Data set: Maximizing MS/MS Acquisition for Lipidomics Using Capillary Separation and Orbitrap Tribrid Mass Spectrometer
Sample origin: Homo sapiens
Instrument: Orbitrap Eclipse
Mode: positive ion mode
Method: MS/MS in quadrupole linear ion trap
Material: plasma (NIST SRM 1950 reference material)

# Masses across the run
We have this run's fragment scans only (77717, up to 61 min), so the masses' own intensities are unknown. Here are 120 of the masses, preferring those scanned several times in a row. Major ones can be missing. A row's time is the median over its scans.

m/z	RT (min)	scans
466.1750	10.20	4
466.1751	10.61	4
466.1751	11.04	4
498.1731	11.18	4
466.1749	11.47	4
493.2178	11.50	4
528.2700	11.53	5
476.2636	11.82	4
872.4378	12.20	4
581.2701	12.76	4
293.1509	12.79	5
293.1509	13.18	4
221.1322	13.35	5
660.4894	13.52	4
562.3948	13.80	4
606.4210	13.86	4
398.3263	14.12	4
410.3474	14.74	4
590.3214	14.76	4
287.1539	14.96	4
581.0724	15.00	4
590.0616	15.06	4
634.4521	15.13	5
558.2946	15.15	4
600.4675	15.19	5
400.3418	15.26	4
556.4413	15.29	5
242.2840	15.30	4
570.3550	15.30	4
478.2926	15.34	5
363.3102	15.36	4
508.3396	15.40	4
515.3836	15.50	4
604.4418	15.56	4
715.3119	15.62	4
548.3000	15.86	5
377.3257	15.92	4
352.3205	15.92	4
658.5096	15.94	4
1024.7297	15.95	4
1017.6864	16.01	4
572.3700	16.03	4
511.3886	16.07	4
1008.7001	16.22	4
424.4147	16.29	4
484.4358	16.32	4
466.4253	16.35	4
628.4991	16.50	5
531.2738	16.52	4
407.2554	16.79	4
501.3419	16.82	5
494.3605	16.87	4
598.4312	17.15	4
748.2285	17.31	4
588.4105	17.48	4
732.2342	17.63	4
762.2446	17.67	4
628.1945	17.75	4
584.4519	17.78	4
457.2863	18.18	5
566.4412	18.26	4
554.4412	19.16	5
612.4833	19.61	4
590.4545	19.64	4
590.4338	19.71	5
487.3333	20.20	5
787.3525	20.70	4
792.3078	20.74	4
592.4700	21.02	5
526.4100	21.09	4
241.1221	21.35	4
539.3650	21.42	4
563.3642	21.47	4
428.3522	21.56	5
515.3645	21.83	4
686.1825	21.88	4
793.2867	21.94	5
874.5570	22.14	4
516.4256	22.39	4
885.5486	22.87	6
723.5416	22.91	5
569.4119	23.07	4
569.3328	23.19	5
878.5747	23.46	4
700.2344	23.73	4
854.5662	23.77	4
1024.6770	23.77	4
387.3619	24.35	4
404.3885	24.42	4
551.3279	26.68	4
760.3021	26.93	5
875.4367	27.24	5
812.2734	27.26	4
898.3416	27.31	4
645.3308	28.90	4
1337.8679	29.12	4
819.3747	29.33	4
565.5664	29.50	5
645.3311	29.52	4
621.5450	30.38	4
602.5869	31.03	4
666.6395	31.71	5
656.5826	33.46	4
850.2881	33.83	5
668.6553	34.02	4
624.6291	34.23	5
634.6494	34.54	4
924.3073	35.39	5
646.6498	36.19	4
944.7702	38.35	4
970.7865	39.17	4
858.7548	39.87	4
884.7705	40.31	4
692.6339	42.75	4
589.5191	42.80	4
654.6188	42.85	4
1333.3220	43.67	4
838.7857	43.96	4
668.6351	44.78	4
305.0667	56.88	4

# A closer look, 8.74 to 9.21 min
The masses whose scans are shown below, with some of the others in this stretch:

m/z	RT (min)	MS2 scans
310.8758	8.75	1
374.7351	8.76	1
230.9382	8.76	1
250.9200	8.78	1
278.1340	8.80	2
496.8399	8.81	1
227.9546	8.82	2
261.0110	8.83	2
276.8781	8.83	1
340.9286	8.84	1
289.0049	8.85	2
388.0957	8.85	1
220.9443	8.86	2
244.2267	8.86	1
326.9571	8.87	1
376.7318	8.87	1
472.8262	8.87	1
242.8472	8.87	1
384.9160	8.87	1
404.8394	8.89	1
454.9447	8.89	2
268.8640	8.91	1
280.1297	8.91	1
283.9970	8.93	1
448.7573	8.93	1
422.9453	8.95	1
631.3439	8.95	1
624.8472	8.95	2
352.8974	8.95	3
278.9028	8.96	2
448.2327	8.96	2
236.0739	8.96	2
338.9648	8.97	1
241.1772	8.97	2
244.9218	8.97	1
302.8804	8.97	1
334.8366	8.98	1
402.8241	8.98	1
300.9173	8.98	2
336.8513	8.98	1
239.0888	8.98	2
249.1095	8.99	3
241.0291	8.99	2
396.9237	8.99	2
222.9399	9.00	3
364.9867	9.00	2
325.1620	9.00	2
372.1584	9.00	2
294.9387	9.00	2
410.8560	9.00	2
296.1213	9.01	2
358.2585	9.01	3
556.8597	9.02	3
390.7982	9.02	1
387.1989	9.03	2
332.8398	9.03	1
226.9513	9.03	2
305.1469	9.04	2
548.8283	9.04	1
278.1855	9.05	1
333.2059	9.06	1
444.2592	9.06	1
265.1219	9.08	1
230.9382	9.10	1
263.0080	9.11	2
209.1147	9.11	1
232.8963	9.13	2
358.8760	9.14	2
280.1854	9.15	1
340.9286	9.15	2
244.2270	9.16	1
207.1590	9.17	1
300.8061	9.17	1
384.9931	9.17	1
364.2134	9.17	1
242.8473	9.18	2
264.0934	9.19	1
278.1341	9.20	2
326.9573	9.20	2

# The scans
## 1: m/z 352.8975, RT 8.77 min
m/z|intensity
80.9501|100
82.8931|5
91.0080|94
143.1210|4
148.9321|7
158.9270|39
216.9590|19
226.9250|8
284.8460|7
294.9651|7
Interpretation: Likely inorganic or metal-containing ion. (p = 0.65)

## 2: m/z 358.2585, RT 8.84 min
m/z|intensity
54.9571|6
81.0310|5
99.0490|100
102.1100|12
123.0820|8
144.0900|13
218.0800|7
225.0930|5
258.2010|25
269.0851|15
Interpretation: Ion formula probably C19H36NO5+. This scan alone may not settle the call. Much of the strong signal is not assigned to this ion.

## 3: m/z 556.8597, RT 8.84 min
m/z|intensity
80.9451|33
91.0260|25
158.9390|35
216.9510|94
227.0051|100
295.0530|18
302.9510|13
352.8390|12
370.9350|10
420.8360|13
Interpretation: Likely inorganic or metal-containing ion. (p = 0.65)

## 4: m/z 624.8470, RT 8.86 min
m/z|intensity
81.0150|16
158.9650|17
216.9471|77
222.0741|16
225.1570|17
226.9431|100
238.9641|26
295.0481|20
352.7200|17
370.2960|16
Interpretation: Likely inorganic or metal-containing ion. (p = 0.65)

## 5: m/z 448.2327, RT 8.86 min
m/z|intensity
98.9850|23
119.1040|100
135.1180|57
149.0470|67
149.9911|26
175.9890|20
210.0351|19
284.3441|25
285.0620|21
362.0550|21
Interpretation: Ion formula probably C24H34NO7+. Much of the strong signal is not assigned to this ion.

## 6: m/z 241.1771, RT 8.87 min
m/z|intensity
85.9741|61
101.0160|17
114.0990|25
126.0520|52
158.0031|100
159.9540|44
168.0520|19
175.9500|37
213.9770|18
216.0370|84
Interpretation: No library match. No confident formula.

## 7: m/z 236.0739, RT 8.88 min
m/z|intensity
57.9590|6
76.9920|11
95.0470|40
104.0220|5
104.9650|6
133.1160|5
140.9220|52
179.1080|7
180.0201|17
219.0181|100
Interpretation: Composition C12H14NO2S+; not identified further. This scan alone may not settle the call. Much of the strong signal is not assigned to this ion.

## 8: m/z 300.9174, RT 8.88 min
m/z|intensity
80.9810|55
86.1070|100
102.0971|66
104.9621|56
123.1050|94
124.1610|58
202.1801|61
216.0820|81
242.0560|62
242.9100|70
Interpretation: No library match. No confident formula.

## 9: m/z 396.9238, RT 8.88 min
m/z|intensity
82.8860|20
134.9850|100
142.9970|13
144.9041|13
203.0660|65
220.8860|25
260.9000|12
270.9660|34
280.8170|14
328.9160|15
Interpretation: Likely inorganic or metal-containing ion. (p = 0.65)

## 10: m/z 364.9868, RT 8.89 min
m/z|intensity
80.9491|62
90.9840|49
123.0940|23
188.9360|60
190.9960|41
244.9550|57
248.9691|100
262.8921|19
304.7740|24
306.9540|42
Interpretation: Likely inorganic or metal-containing ion. (p = 0.65)

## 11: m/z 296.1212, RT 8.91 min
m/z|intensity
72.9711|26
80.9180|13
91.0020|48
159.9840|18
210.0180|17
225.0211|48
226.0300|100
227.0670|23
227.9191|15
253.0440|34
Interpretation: Ion formula probably C17H18N3S+. This scan alone may not settle the call. Much of the strong signal is not assigned to this ion.

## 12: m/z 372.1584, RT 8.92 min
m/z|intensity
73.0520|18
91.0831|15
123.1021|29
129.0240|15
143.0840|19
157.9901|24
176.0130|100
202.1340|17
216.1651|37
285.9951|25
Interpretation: Composition C19H23ClN5O+; not identified further. This scan alone may not settle the call.

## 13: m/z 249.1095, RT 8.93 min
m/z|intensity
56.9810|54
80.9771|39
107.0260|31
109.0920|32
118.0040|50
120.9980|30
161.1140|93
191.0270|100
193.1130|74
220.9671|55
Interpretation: Ion formula probably C12H18NaO4+. Another ion of the same compound would help confirm this.

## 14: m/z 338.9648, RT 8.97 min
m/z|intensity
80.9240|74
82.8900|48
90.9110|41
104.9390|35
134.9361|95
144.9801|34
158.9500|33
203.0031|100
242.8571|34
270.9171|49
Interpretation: Likely inorganic or metal-containing ion. (p = 0.65)

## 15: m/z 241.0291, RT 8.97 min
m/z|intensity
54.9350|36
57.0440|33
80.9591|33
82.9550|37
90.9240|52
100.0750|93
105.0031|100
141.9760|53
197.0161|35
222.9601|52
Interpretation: Ion formula probably C12H10NaO2S+. Another ion of the same compound would help confirm this. Much of the strong signal is not assigned to this ion.

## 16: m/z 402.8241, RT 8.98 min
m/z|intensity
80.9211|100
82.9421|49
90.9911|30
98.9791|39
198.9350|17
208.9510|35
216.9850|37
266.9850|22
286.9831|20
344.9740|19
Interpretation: Likely inorganic or metal-containing ion. (p = 0.65)

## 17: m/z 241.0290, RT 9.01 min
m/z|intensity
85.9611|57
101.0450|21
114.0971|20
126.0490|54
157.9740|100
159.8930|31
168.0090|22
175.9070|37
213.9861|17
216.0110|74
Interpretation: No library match. No confident formula.

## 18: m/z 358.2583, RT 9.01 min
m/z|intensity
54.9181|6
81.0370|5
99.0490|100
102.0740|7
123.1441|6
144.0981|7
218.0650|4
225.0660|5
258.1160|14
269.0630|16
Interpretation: Ion formula probably C19H36NO5+. This scan alone may not settle the call. Much of the strong signal is not assigned to this ion.

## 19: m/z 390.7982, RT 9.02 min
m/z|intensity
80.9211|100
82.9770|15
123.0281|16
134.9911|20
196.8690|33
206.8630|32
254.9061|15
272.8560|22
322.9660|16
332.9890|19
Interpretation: Likely inorganic or metal-containing ion. (p = 0.65)

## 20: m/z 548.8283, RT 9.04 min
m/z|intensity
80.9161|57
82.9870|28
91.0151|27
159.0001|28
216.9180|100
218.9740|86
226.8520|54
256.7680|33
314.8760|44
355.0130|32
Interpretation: Likely inorganic or metal-containing ion. (p = 0.65)

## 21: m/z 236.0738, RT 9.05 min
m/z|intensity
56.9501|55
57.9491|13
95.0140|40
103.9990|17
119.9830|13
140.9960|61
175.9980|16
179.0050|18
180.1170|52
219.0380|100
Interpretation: Composition C12H14NO2S+; not identified further. This scan alone may not settle the call.

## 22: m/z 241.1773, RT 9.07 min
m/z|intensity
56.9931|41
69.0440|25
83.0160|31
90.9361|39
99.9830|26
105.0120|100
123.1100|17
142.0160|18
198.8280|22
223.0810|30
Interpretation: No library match. No confident formula.

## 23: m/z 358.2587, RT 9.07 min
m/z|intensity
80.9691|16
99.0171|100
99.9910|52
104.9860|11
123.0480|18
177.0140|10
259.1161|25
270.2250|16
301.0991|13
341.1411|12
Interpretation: Ion formula probably C19H36NO5+. This scan alone may not settle the call. Much of the strong signal is not assigned to this ion.

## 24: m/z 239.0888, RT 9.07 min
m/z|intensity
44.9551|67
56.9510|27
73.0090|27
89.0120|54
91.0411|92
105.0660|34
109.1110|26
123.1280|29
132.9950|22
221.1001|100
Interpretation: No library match. No confident formula.

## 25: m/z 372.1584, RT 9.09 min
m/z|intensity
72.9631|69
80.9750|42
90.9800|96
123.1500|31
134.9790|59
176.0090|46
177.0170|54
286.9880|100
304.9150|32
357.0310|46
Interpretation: Composition C19H23ClN5O+; not identified further. This scan alone may not settle the call. Much of the strong signal is not assigned to this ion.

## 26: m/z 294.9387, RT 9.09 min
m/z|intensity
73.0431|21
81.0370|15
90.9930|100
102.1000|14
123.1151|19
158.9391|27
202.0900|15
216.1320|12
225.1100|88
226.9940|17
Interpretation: Likely salt cluster ion. This scan alone may not settle the call. (p = 0.87)

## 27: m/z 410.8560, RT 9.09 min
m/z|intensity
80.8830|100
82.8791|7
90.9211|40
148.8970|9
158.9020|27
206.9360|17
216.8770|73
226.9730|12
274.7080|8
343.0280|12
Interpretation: Likely inorganic or metal-containing ion. (p = 0.65)

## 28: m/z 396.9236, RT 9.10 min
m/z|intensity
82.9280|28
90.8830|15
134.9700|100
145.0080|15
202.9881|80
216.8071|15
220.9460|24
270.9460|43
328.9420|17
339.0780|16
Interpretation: Likely inorganic or metal-containing ion. (p = 0.65)

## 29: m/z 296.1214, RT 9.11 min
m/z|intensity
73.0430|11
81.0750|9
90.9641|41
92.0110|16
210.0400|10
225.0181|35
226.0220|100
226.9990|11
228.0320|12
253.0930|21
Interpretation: Ion formula probably C17H18N3S+. Much of the strong signal is not assigned to this ion.

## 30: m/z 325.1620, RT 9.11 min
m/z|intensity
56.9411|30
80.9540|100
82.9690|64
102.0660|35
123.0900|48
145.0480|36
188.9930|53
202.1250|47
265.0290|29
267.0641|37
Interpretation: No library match. No confident formula.

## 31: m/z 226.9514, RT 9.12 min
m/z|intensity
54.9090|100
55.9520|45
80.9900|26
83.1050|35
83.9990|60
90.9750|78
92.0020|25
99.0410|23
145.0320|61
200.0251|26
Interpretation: Likely salt cluster ion. This scan alone may not settle the call. (p = 0.78)

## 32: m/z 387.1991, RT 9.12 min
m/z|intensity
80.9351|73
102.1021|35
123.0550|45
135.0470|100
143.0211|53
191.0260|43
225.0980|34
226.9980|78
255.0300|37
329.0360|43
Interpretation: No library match. No confident formula.

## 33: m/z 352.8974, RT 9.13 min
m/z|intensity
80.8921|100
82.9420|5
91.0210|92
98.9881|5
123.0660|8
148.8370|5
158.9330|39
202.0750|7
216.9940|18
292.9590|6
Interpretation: Likely inorganic or metal-containing ion. This scan alone may not settle the call. (p = 0.78)

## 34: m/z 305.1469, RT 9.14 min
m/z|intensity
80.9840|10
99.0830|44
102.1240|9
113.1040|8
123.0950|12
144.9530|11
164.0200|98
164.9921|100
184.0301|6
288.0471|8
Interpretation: Composition C14H22N2NaO4+; not identified further. This scan alone may not settle the call.

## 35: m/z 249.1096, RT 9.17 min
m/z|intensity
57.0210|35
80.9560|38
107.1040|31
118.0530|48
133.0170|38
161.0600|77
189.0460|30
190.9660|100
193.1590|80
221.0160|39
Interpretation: Composition C12H18NaO4+; not identified further. Another ion of the same compound would help confirm this.

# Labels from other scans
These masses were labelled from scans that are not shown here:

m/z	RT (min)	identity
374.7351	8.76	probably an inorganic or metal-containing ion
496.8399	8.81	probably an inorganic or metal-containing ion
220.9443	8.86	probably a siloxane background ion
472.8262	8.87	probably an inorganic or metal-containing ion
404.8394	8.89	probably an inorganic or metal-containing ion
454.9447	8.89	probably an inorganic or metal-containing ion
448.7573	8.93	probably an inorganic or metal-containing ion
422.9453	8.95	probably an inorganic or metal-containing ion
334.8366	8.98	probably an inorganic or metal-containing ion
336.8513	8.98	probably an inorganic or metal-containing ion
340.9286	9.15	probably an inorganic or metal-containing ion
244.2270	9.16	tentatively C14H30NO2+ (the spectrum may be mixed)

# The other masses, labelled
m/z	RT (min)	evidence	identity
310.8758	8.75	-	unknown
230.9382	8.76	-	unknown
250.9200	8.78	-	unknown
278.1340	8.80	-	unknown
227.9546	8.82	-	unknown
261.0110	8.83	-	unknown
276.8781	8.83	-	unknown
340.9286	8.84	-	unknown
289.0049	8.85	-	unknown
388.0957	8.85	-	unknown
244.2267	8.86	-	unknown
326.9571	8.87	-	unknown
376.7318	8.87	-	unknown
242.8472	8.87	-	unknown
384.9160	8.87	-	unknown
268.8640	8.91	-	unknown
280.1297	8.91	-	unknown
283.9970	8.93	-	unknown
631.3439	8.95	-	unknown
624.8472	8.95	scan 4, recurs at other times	probably an inorganic or metal-containing ion (perhaps background, or a peak's tail)
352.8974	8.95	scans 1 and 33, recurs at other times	probably an inorganic or metal-containing ion (perhaps background, or a peak's tail)
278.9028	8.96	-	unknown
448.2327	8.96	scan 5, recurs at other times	tentatively C24H34NO7+ (the spectrum may be mixed) (perhaps background, or a peak's tail)
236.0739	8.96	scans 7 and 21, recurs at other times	probably C12H14NO2S+ (the spectrum may be mixed) (perhaps background, or a peak's tail)
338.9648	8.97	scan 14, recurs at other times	probably an inorganic or metal-containing ion (perhaps background, or a peak's tail)
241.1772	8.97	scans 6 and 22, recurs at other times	unknown (perhaps background, or a peak's tail)
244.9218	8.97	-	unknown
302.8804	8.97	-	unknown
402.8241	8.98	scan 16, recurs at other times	probably an inorganic or metal-containing ion (perhaps background, or a peak's tail)
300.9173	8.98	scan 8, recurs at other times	unknown (perhaps background, or a peak's tail)
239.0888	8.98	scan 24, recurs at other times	unknown (perhaps background, or a peak's tail)
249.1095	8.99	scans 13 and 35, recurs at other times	tentatively C12H18NaO4+ (perhaps background, or a peak's tail)
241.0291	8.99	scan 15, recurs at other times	tentatively C12H10NaO2S+ (the spectrum may be mixed) (perhaps background, or a peak's tail)
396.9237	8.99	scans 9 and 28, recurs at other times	probably an inorganic or metal-containing ion (perhaps background, or a peak's tail)
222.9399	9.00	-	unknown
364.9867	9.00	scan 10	probably an inorganic or metal-containing ion
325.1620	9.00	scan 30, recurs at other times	unknown (perhaps background, or a peak's tail)
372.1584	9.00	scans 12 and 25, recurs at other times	probably C19H23ClN5O+ (perhaps background, or a peak's tail)
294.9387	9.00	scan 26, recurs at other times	probably a salt cluster ion (perhaps background, or a peak's tail)
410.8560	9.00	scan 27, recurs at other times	probably an inorganic or metal-containing ion (perhaps background, or a peak's tail)
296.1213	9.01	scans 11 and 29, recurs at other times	tentatively C17H18N3S+ (the spectrum may be mixed) (perhaps background, or a peak's tail)
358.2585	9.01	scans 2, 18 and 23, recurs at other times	tentatively C19H36NO5+ (the spectrum may be mixed) (perhaps background, or a peak's tail)
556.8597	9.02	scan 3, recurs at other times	probably an inorganic or metal-containing ion (perhaps background, or a peak's tail)
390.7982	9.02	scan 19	probably an inorganic or metal-containing ion
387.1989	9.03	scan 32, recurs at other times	unknown (perhaps background, or a peak's tail)
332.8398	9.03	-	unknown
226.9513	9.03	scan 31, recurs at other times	probably a salt cluster ion (perhaps background, or a peak's tail)
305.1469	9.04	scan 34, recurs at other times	probably C14H22N2NaO4+ (perhaps background, or a peak's tail)
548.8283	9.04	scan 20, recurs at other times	probably an inorganic or metal-containing ion (perhaps background, or a peak's tail)
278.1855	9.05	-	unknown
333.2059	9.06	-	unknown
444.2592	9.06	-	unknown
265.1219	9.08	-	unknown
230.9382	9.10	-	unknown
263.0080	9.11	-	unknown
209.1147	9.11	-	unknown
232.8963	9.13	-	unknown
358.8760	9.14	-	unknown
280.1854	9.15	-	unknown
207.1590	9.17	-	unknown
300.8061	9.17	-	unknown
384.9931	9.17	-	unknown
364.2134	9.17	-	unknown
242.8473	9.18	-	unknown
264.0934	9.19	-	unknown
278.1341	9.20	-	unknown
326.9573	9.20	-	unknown